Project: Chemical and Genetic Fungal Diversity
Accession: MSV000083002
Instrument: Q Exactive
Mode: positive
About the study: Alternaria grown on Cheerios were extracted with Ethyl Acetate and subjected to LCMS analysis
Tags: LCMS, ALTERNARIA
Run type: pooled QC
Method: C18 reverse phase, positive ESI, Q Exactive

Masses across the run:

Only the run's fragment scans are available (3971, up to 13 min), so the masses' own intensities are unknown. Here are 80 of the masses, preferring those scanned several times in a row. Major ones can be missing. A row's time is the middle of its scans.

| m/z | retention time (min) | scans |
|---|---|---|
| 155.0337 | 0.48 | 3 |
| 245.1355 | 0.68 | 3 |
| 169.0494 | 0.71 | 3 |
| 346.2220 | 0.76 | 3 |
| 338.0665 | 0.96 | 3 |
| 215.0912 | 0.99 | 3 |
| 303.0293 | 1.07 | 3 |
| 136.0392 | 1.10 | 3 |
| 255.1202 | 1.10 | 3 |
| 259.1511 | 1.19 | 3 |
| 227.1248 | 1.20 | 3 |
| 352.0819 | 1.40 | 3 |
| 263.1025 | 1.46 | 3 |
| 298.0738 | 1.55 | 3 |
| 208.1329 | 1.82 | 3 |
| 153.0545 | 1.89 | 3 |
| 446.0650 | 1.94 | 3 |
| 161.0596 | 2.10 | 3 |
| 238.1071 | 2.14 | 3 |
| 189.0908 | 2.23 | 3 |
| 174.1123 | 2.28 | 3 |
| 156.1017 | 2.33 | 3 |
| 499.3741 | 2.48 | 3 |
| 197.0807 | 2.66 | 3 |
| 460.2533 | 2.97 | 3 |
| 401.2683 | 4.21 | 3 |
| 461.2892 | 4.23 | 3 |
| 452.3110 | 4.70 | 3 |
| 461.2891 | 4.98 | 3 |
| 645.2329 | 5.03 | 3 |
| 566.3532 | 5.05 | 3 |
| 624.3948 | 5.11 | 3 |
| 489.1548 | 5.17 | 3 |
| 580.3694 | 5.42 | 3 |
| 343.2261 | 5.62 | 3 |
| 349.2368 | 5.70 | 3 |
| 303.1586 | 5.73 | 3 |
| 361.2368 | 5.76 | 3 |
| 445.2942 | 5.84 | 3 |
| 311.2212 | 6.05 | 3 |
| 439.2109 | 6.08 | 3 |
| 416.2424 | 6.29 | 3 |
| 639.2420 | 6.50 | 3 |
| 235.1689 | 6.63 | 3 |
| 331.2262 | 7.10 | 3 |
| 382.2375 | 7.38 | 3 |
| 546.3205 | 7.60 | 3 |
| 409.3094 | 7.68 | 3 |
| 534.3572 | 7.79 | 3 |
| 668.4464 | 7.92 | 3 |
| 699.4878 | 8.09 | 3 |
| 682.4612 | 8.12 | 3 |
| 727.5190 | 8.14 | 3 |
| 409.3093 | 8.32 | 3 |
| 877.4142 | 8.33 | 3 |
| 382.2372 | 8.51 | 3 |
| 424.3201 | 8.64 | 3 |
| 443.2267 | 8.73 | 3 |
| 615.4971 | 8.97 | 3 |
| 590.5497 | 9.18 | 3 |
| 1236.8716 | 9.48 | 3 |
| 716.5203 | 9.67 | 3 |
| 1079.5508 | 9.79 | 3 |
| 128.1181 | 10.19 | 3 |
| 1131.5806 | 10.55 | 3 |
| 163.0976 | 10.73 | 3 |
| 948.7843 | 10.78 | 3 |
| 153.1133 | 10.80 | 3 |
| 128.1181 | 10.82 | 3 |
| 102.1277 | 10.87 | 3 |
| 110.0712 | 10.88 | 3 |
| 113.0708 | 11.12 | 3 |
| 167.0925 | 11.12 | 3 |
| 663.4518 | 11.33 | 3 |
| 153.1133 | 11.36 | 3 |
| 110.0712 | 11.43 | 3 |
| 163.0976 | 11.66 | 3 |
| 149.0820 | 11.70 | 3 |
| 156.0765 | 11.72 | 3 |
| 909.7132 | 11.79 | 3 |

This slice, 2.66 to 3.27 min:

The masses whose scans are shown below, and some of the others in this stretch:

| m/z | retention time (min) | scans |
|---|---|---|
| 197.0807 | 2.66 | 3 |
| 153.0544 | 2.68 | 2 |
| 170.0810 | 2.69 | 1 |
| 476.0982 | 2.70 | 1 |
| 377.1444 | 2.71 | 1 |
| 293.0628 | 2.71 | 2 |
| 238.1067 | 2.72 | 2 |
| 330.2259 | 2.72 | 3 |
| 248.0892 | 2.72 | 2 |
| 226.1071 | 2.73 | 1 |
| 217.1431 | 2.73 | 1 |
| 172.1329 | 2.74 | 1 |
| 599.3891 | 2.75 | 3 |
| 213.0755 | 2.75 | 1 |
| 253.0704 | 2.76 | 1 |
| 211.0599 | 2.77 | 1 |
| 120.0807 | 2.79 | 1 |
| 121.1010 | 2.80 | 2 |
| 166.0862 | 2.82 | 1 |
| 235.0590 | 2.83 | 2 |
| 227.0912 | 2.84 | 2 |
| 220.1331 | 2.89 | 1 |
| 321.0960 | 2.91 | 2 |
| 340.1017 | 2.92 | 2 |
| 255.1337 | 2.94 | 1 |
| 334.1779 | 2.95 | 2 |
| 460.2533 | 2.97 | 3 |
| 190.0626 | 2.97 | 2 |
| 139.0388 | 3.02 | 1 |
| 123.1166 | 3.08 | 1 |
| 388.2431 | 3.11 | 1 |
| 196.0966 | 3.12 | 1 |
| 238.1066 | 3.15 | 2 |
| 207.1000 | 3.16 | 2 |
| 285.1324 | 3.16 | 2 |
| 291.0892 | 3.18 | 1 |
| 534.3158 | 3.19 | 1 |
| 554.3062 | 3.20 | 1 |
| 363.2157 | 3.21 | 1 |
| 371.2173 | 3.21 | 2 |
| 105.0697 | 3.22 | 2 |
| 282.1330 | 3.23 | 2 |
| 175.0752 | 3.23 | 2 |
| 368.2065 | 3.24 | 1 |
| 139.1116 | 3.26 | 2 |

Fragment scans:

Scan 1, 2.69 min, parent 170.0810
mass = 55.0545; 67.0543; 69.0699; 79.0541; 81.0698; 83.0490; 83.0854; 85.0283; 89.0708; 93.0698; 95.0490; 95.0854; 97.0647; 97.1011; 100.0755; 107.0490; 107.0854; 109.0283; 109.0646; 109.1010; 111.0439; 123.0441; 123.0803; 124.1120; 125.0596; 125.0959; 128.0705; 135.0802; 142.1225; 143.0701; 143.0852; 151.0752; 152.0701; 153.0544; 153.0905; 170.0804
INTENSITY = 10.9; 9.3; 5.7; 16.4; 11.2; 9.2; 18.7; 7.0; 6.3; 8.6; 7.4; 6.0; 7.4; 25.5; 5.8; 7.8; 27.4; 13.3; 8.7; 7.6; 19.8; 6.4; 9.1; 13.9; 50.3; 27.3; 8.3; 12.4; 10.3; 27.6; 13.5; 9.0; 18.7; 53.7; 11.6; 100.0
The ion is C8H12NO3+.
Fragment ions: m/z 55.0545 C4H7+ (loss of C4H5NO3); m/z 67.0543 C5H7+ (loss of C3H5NO3); m/z 69.0699 C5H9+ (loss of C3H3NO3); m/z 79.0541 C6H7+ (loss of C2H5NO3); m/z 81.0698 C6H9+ (loss of C2H3NO3); m/z 83.0490 C5H7O+ (loss of C3H5NO2); m/z 83.0854 C6H11+ (loss of C2HNO3); m/z 85.0283 C4H5O2+ (loss of C4H7NO); m/z 93.0698 C7H9+ (loss of CH3NO3); m/z 95.0490 C6H7O+ (loss of C2H5NO2); m/z 95.0854 C7H11+ (loss of CHNO3); m/z 97.0647 C6H9O+ (loss of C2H3NO2); m/z 100.0755 C5H10NO+ (loss of C3H2O2); m/z 107.0490 C7H7O+ (loss of CH5NO2); m/z 109.0283 C6H5O2+ (loss of C2H7NO); m/z 109.0646 C7H9O+ (loss of CH3NO2); m/z 111.0439 C6H7O2+ (loss of C2H5NO); m/z 123.0441 C7H7O2+ (loss of CH5NO); m/z 125.0596 C7H9O2+ (loss of CH3NO); m/z 128.0705 C6H10NO2+ (loss of C2H2O); m/z 143.0701 C7H11O3+ (loss of HCN); m/z 152.0701 C8H10NO2+ (loss of H2O); m/z 153.0544 C8H9O3+ (loss of NH3); m/z 170.0804 C8H12NO3+ (precursor)

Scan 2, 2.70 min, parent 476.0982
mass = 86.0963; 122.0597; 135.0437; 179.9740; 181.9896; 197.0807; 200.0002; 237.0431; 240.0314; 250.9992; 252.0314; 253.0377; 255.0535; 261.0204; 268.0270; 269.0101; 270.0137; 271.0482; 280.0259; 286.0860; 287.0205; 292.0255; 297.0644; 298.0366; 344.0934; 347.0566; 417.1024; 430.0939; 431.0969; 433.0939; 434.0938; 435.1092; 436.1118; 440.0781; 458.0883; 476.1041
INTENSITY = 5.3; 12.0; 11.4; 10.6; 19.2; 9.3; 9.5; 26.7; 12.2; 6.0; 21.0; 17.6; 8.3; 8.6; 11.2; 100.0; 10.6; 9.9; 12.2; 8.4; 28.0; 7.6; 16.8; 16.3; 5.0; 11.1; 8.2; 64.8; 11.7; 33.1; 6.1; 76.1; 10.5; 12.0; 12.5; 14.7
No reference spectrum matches. No formula scored well. Precursor loses H2O to 458.0883, 2 H2O to 440.0781, HNCO to 433.0939, CH2O2 to 430.0939. By mass alone: 122.0597 C7H8NO+, 86.0963 C5H12N+.

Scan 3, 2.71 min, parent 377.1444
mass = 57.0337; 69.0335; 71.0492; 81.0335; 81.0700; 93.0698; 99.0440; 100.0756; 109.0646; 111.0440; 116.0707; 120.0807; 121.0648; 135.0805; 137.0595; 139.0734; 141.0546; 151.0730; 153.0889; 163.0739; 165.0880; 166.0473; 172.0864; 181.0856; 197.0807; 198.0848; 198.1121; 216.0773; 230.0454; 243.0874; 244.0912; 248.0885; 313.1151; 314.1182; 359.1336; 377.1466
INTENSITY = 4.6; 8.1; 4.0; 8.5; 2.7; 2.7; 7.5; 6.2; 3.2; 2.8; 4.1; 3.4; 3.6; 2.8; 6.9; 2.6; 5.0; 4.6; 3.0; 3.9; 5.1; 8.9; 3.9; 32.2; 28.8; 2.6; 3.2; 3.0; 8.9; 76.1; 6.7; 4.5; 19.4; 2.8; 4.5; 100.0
[M+H]+ of C17H20N4O6, probably Riboflavin, Cc1cc2nc3c(=O)[nH]c(=O)nc-3n(CC(O)C(O)C(O)CO)c2cc1C. Class: Pteridines and derivatives.
Ranked candidates for C17H20N4O6 [M+H]+: 0.76 Riboflavin, Cc1cc2nc3c(=O)[nH]c(=O)nc-3n(CC(O)C(O)C(O)CO)c2cc1C; 0.06 Cc1cc2nc3[nH]c(=O)n(CC(O)C(O)C(O)CO)c(=O)c3nc2cc1C; 0.05 Cc1cccc2c1nc1c(=O)n(C)c(=O)nc-1n2CC(O)C(O)C(O)CO; 0.05 Cc1cc2nc(-c3nnco3)c(=O)n(CC(O)C(O)C(O)CO)c2cc1C; 0.08 other
Fragment ions: m/z 57.0337 C3H5O+; m/z 69.0335 C4H5O+; m/z 71.0492 C4H7O+; m/z 81.0335 C5H5O+; m/z 99.0440 C5H7O2+; m/z 100.0756 C5H10NO+; m/z 109.0646 C7H9O+; m/z 116.0707 C5H10NO2+; m/z 120.0807 C8H10N+; m/z 121.0648 C8H9O+; m/z 137.0595 C8H9O2+; m/z 141.0546 C7H9O3+; m/z 172.0864 C10H10N3+; m/z 181.0856 C10H13O3+ (loss of C7H8N4O3); m/z 197.0807 C10H13O4+ (loss of C7H8N4O2); m/z 198.1121 C10H16NO3+ (loss of C7H5N3O3); m/z 230.0454 C12H8NO4+ (loss of C5H13N3O2); m/z 243.0874 C12H11N4O2+ from *n1c2nc(=O)[nH]c(=O)c-2nc2cc(C)c(C)cc21; m/z 359.1336 C17H19N4O5+ (loss of H2O); m/z 377.1466 C17H21N4O6+ (precursor)

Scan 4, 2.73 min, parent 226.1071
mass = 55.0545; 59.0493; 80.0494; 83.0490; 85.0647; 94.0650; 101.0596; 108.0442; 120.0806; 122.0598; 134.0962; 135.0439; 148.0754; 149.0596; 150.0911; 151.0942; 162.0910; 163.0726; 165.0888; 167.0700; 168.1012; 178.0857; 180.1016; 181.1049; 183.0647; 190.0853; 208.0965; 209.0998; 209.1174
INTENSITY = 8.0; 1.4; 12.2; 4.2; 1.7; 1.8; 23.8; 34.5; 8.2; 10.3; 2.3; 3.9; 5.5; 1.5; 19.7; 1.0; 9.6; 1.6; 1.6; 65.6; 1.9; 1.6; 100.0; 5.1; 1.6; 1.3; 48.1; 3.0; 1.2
C11H16NO4+; most likely C11H15NO4 as [M+H]+. No structure assigned.
Ranked candidates for C11H15NO4 [M+H]+: 0.11 5-[2-formyl-5-(hydroxymethyl)pyrrol-1-yl]pentanoic acid, O=Cc1ccc(CO)n1CCCCC(=O)O (in silico); 0.89 other
Fragment ions: m/z 55.0545 C4H7+ (loss of C7H9NO4); m/z 80.0494 C5H6N+ (loss of C6H10O4); m/z 83.0490 C5H7O+ (loss of C6H9NO3); m/z 101.0596 C5H9O2+ (loss of C6H7NO2); m/z 108.0442 C6H6NO+ (loss of C5H10O3); m/z 120.0806 C8H10N+ (loss of C3H6O4); m/z 122.0598 C7H8NO+ (loss of C4H8O3); m/z 148.0754 C9H10NO+ (loss of C2H6O3); m/z 150.0911 C9H12NO+ (loss of C2H4O3); m/z 162.0910 C10H12NO+ (loss of CH2O2 + H2O); m/z 167.0700 C9H11O3+ (loss of C2H5NO); m/z 180.1016 C10H14NO2+ (loss of CH2O2); m/z 208.0965 C11H14NO3+ (loss of H2O)

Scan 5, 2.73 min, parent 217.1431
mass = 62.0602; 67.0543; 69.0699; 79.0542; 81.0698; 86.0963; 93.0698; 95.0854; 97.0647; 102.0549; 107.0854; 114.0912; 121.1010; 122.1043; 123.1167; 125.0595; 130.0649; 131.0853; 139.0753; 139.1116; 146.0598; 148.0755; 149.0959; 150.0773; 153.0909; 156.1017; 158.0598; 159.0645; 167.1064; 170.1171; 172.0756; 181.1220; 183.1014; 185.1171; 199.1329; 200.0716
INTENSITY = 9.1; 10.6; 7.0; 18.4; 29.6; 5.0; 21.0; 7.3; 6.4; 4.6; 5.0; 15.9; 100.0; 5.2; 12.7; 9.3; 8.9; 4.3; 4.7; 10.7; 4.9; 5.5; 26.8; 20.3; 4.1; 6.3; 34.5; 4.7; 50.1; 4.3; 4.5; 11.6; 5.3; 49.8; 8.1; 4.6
C11H21O4+; most likely C11H20O4 as [M+H]+. No structure assigned.
Fragment ions: m/z 67.0543 C5H7+ (loss of C6H14O4); m/z 69.0699 C5H9+ (loss of C6H12O4); m/z 79.0542 C6H7+; m/z 81.0698 C6H9+ (loss of C5H12O4); m/z 93.0698 C7H9+; m/z 95.0854 C7H11+ (loss of C4H10O4); m/z 97.0647 C6H9O+ (loss of C5H12O3); m/z 107.0854 C8H11+; m/z 121.1010 C9H13+; m/z 123.1167 C9H15+ (loss of C2H6O4); m/z 131.0853 C10H11+; m/z 139.0753 C8H11O2+; m/z 139.1116 C9H15O+ (loss of C2H6O3); m/z 149.0959 C10H13O+; m/z 153.0909 C9H13O2+; m/z 167.1064 C10H15O2+; m/z 181.1220 C11H17O2+ (loss of 2 H2O); m/z 183.1014 C10H15O3+; m/z 185.1171 C10H17O3+ (loss of CH4O); m/z 199.1329 C11H19O3+ (loss of H2O)

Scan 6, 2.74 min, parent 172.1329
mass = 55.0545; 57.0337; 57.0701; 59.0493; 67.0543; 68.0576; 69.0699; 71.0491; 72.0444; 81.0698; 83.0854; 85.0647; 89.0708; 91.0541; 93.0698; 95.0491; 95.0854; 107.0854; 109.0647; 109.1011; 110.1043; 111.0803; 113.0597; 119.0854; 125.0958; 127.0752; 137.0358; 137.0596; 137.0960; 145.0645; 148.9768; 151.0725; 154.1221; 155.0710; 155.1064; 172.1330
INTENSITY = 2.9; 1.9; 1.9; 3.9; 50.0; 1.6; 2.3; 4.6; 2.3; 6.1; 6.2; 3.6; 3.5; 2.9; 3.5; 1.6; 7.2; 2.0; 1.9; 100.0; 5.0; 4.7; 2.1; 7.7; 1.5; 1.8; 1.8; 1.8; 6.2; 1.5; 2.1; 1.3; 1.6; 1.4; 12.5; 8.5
The ion is C9H18NO2+.
Fragment ions: m/z 67.0543 C5H7+ (loss of C4H11NO2); m/z 71.0491 C4H7O+ (loss of C5H11NO); m/z 81.0698 C6H9+ (loss of C3H9NO2); m/z 83.0854 C6H11+ (loss of C3H7NO2); m/z 95.0854 C7H11+ (loss of C2H7NO2); m/z 109.1011 C8H13+ (loss of CH5NO2); m/z 111.0803 C7H11O+ (loss of C2H7NO); m/z 119.0854 C9H11+ (loss of 2 H2O + NH3); m/z 137.0960 C9H13O+ (loss of H2O + NH3); m/z 155.1064 C9H15O2+ (loss of NH3); m/z 172.1330 C9H18NO2+ (precursor)

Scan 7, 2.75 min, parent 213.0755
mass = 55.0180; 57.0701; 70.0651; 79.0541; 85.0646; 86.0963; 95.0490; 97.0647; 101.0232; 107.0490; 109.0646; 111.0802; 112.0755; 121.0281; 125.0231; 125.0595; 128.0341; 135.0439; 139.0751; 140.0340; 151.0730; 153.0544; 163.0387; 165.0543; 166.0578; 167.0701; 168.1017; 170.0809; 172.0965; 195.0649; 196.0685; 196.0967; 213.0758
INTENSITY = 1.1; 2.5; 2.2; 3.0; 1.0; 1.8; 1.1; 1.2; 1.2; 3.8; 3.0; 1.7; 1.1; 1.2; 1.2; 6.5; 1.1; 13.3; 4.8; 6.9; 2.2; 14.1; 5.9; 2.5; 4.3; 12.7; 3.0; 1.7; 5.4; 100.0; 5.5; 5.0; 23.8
C10H13O5+; most likely C10H12O5 as [M+H]+. No structure assigned.
Fragment ions: m/z 125.0595 C7H9O2+ (loss of C3H4O3); m/z 135.0439 C8H7O2+ (loss of C2H6O3); m/z 139.0751 C8H11O2+ (loss of C2H2O3); m/z 153.0544 C8H9O3+ (loss of C2H4O2); m/z 163.0387 C9H7O3+; m/z 167.0701 C9H11O3+ (loss of CH2O2); m/z 195.0649 C10H11O4+ (loss of H2O); m/z 213.0758 C10H13O5+ (precursor)

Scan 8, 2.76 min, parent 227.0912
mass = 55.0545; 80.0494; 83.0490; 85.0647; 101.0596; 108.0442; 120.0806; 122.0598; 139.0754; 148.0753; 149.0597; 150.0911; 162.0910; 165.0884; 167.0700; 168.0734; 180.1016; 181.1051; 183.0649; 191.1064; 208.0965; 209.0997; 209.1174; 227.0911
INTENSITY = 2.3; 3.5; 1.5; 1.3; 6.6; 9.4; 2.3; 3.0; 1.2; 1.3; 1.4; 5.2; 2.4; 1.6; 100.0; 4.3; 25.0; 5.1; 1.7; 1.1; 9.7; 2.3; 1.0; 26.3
C11H15O5+; most likely C11H14O5 as [M+H]+. No structure assigned.
Fragment ions: m/z 101.0596 C5H9O2+ (loss of C6H6O3); m/z 167.0700 C9H11O3+ (loss of C2H4O2); m/z 227.0911 C11H15O5+ (precursor)

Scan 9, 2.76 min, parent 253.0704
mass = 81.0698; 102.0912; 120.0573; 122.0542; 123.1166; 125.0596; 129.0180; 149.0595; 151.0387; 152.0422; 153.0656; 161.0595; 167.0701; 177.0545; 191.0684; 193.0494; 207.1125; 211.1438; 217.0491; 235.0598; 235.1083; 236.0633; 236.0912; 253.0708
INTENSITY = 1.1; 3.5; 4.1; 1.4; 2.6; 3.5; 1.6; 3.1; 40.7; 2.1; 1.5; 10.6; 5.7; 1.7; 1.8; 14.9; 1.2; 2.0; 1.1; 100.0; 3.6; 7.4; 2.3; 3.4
C12H13O6+; most likely C12H12O6 as [M+H]+. No structure assigned.
Ranked candidates for C12H12O6 [M+H]+: 0.10 Cc1cc(O)cc2c1C(=O)CC(O)(CC(=O)O)O2 (in silico); 0.06 5-(2,4-dihydroxy-6-methylphenyl)-3,5-dioxopentanoic acid, Cc1cc(O)cc(O)c1C(=O)CC(=O)CC(=O)O; 0.06 CC1(O)CC(=O)c2c(CC(=O)O)cc(O)cc2O1 (in silico); 0.78 other
Fragment ions: m/z 151.0387 C8H7O3+ (loss of C4H6O3); m/z 161.0595 C10H9O2+ (loss of C2H4O4); m/z 167.0701 C9H11O3+ (loss of C3H2O3); m/z 193.0494 C10H9O4+ (loss of C2H4O2); m/z 235.0598 C12H11O5+ (loss of H2O); m/z 253.0708 C12H13O6+ (precursor)

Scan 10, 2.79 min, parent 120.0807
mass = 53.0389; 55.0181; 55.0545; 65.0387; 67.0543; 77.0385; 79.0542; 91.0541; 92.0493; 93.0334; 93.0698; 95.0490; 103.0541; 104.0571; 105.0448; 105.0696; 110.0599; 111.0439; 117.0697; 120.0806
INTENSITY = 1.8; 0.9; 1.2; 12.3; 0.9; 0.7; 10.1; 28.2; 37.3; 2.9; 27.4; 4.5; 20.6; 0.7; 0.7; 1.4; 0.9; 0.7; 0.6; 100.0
The ion is C8H10N+.
Fragment ions: m/z 53.0389 C4H5+ (loss of C4H5N); m/z 65.0387 C5H5+ (loss of C3H5N); m/z 79.0542 C6H7+ (loss of C2H3N); m/z 91.0541 C7H7+ (loss of CH3N); m/z 92.0493 C6H6N+ (loss of C2H4); m/z 93.0698 C7H9+ (loss of HCN); m/z 103.0541 C8H7+ (loss of NH3); m/z 120.0806 C8H10N+ (precursor)

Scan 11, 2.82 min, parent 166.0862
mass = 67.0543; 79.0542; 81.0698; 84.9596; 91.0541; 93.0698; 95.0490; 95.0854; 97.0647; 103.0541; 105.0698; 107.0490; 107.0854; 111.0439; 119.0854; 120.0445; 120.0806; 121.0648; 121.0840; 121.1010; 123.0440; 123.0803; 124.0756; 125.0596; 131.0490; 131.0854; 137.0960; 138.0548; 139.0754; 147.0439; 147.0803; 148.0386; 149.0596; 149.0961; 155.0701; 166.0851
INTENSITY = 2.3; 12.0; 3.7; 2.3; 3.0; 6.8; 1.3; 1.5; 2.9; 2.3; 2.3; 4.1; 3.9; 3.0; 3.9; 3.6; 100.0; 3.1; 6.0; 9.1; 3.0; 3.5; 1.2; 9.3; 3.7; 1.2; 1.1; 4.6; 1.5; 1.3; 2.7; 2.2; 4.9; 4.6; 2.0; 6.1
C9H12NO2+; most likely C9H11NO2 as [M+H]+. No structure assigned.
Ranked candidates for C9H11NO2 [M+H]+: 0.46 Phenylalanine, NC(Cc1ccccc1)C(=O)O; 0.54 other
Fragment ions: m/z 79.0542 C6H7+ (loss of C3H5NO2); m/z 93.0698 C7H9+ (loss of C2H3NO2); m/z 107.0490 C7H7O+ (loss of C2H5NO); m/z 120.0806 C8H10N+ (loss of CH2O2); m/z 125.0596 C7H9O2+ (loss of C2H3N); m/z 138.0548 C7H8NO2+ (loss of C2H4); m/z 149.0596 C9H9O2+ (loss of NH3); m/z 166.0851 C9H12NO2+ (precursor)

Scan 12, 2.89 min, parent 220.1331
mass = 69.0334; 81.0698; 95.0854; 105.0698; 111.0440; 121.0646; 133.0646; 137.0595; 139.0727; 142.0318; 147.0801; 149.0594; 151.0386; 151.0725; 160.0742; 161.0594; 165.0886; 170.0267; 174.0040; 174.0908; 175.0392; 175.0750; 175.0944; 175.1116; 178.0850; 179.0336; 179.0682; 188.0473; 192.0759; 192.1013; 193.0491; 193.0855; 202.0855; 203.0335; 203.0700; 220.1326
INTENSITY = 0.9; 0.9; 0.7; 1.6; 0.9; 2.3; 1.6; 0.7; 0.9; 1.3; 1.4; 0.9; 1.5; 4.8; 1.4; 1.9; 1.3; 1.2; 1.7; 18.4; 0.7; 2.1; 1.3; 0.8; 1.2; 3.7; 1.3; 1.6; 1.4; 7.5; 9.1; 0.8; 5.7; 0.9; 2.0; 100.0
C13H18NO2+; most likely C13H17NO2 as [M+H]+. No structure assigned.
Fragment ions: m/z 69.0334 C4H5O+ (loss of C9H13NO); m/z 81.0698 C6H9+ (loss of C7H9NO2); m/z 105.0698 C8H9+ (loss of C5H9NO2); m/z 111.0440 C6H7O2+ (loss of C7H11N); m/z 121.0646 C8H9O+ (loss of C5H9NO); m/z 133.0646 C9H9O+ (loss of C4H9NO); m/z 147.0801 C10H11O+ (loss of C3H7NO); m/z 149.0594 C9H9O2+ (loss of C4H9N); m/z 161.0594 C10H9O2+ (loss of C3H9N); m/z 174.0908 C11H12NO+ (loss of C2H6O); m/z 175.0750 C11H11O2+ (loss of C2H7N); m/z 175.1116 C12H15O+ (loss of CH3NO); m/z 192.1013 C11H14NO2+ (loss of C2H4); m/z 220.1326 C13H18NO2+ (precursor)

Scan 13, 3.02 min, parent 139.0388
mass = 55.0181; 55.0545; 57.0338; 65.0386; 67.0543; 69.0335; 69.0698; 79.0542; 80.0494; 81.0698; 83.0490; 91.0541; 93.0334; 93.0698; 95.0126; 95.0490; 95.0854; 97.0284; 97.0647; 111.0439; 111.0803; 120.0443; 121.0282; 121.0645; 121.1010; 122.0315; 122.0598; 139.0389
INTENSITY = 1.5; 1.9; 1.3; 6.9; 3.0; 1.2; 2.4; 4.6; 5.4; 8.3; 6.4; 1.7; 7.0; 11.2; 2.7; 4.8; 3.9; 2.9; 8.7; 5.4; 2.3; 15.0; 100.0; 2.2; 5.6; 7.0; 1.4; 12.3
C7H7O3+; most likely C7H6O3 as [M+H]+. No structure assigned.
Ranked candidates for C7H6O3 [M+H]+: 0.07 3-(furan-2-yl)prop-2-enoic acid, O=C(O)C=Cc1ccco1; 0.05 5-(2-oxopropylidene)furan-2-one, CC(=O)C=C1C=CC(=O)O1; 0.88 other
Fragment ions: m/z 65.0386 C5H5+ (loss of C2H2O3); m/z 83.0490 C5H7O+ (loss of C2O2); m/z 93.0334 C6H5O+ (loss of CH2O2); m/z 95.0490 C6H7O+ (loss of CO2); m/z 111.0439 C6H7O2+ (loss of CO); m/z 121.0282 C7H5O2+ (loss of H2O); m/z 139.0389 C7H7O3+ (precursor)

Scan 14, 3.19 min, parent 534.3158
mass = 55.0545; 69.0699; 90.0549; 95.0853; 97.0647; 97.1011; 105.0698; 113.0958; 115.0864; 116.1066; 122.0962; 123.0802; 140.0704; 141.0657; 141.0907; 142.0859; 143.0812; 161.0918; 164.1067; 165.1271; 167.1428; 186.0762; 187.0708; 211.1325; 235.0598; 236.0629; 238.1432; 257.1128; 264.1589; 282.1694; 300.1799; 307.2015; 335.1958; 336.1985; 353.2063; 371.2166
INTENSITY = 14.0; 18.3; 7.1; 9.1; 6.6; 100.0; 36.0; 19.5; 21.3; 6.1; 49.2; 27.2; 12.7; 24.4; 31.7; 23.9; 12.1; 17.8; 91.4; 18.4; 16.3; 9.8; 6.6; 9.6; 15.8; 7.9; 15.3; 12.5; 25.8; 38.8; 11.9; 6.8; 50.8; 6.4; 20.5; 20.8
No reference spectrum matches. Ranked ion formulas (unconfirmed): C28H44N3O7+, score 0.38. By mass alone: 167.1428 C11H19O+, 165.1271 C11H17O+, 164.1067 C10H14NO+, 161.0918 C6H13N2O3+, 143.0812 C6H11N2O2+, 142.0859 C7H12NO2+, 141.0907 C8H13O2+, 141.0657 C6H9N2O2+, 140.0704 C7H10NO2+, 123.0802 C8H11O+, 122.0962 C8H12N+, 116.1066 C6H14NO+, 115.0864 C5H11N2O+, 113.0958 C7H13O+, 105.0698 C8H9+, 97.1011 C7H13+, 97.0647 C6H9O+, 95.0853 C7H11+, 90.0549 C3H8NO2+, 69.0699 C5H9+, 55.0545 C4H7+.

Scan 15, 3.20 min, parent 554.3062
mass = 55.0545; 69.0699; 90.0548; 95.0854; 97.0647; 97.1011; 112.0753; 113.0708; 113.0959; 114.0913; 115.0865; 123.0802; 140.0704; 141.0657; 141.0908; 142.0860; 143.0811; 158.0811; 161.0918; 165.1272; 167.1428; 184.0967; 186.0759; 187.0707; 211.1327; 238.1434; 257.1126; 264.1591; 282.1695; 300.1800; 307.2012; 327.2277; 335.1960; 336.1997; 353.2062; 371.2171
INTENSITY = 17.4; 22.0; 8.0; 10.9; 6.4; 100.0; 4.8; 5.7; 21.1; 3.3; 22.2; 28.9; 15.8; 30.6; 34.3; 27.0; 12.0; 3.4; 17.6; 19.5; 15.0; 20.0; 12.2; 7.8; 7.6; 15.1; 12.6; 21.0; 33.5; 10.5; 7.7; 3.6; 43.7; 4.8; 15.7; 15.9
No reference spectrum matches. Ranked ion formulas (unconfirmed): C27H44N3O9+, score 0.20. By mass alone: 167.1428 C11H19O+, 165.1272 C11H17O+, 161.0918 C6H13N2O3+, 143.0811 C6H11N2O2+, 142.0860 C7H12NO2+, 141.0908 C8H13O2+, 141.0657 C6H9N2O2+, 140.0704 C7H10NO2+, 123.0802 C8H11O+, 115.0865 C5H11N2O+, 113.0959 C7H13O+, 113.0708 C5H9N2O+, 97.1011 C7H13+, 97.0647 C6H9O+, 95.0854 C7H11+, 90.0548 C3H8NO2+, 69.0699 C5H9+, 55.0545 C4H7+.

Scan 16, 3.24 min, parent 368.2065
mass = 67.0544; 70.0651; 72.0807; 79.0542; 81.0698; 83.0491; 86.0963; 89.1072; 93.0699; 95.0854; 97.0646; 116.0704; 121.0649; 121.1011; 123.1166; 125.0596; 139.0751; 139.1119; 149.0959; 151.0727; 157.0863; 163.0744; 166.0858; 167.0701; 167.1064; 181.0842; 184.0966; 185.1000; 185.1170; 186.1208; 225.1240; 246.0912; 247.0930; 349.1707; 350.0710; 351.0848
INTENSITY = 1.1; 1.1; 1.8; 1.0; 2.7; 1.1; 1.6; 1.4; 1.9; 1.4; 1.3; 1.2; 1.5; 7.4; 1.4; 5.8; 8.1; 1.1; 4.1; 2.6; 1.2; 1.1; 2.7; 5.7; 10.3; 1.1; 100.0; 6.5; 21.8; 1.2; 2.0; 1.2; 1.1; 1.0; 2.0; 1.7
Ion formula probably C19H30NO6+.
Fragment ions: m/z 121.1011 C9H13+; m/z 125.0596 C7H9O2+; m/z 139.0751 C8H11O2+; m/z 149.0959 C10H13O+; m/z 167.0701 C9H11O3+; m/z 167.1064 C10H15O2+; m/z 184.0966 C9H14NO3+ (loss of C10H16O3); m/z 185.1170 C10H17O3+ (loss of C9H13NO3)

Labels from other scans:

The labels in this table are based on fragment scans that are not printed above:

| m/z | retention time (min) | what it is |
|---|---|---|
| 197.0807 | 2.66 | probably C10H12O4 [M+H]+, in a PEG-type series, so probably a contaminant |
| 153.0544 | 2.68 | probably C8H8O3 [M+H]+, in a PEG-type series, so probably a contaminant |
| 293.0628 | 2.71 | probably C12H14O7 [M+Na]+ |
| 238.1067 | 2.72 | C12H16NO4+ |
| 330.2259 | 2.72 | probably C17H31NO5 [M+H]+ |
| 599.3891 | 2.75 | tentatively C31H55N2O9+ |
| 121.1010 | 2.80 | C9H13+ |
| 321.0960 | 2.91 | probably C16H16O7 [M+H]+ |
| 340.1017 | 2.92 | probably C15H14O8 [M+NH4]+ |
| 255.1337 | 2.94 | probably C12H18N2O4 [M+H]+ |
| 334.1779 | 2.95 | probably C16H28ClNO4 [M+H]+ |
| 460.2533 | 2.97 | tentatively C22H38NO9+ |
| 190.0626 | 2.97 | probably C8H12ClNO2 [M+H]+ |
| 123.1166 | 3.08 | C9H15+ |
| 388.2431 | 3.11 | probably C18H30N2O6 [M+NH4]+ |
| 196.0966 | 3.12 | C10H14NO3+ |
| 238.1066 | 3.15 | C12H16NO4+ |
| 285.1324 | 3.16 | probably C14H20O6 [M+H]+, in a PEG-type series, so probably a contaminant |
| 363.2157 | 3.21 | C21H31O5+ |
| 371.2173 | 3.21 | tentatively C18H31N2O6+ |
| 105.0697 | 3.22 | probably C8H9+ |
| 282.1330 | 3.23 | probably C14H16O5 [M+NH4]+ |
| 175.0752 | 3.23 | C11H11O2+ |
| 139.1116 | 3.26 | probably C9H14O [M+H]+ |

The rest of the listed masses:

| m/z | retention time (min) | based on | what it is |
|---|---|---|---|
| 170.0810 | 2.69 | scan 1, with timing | probably [M+NH4]+ of the molecule that gives 153.0544 (C8H8O3), in a PEG-type series, so probably a contaminant |
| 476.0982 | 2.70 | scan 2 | unassigned |
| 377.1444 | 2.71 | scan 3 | likely Riboflavin, C17H20N4O6 [M+H]+ |
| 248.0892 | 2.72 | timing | probably [M+Na]+ of the molecule that gives 226.1071 (C11H15NO4) |
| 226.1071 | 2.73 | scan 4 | probably C11H15NO4 [M+H]+ |
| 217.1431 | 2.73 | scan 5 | probably C11H20O4 [M+H]+ |
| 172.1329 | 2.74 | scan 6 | C9H18NO2+ |
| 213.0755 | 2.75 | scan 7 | probably C10H12O5 [M+H]+ |
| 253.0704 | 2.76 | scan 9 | probably C12H12O6 [M+H]+ |
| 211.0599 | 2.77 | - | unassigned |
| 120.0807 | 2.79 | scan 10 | C8H10N+ |
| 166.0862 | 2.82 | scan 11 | probably C9H11NO2 [M+H]+ |
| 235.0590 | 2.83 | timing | probably [M+H-H2O]+ of the molecule that gives 253.0704 (C12H12O6) |
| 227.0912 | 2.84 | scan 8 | probably C11H14O5 [M+H]+ |
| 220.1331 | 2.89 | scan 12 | probably C13H17NO2 [M+H]+ |
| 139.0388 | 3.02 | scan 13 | probably C7H6O3 [M+H]+ |
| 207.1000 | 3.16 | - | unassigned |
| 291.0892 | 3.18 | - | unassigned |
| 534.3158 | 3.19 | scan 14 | unassigned |
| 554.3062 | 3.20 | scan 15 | unassigned |
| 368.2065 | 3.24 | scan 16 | tentatively C19H30NO6+ |

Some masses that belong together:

- At 2.68 min, 2 masses probably come from one molecule, C8H8O3, in a PEG-type series, so probably a contaminant: 153.0544 [M+H]+ and 170.0810 [M+NH4]+.
- At 2.73 min, 2 masses probably come from one molecule, C11H15NO4: 226.1071 [M+H]+ and 248.0892 [M+Na]+.
- At 2.76 min, 2 masses probably come from one molecule, C12H12O6: 253.0704 [M+H]+ and 235.0590 [M+H-H2O]+.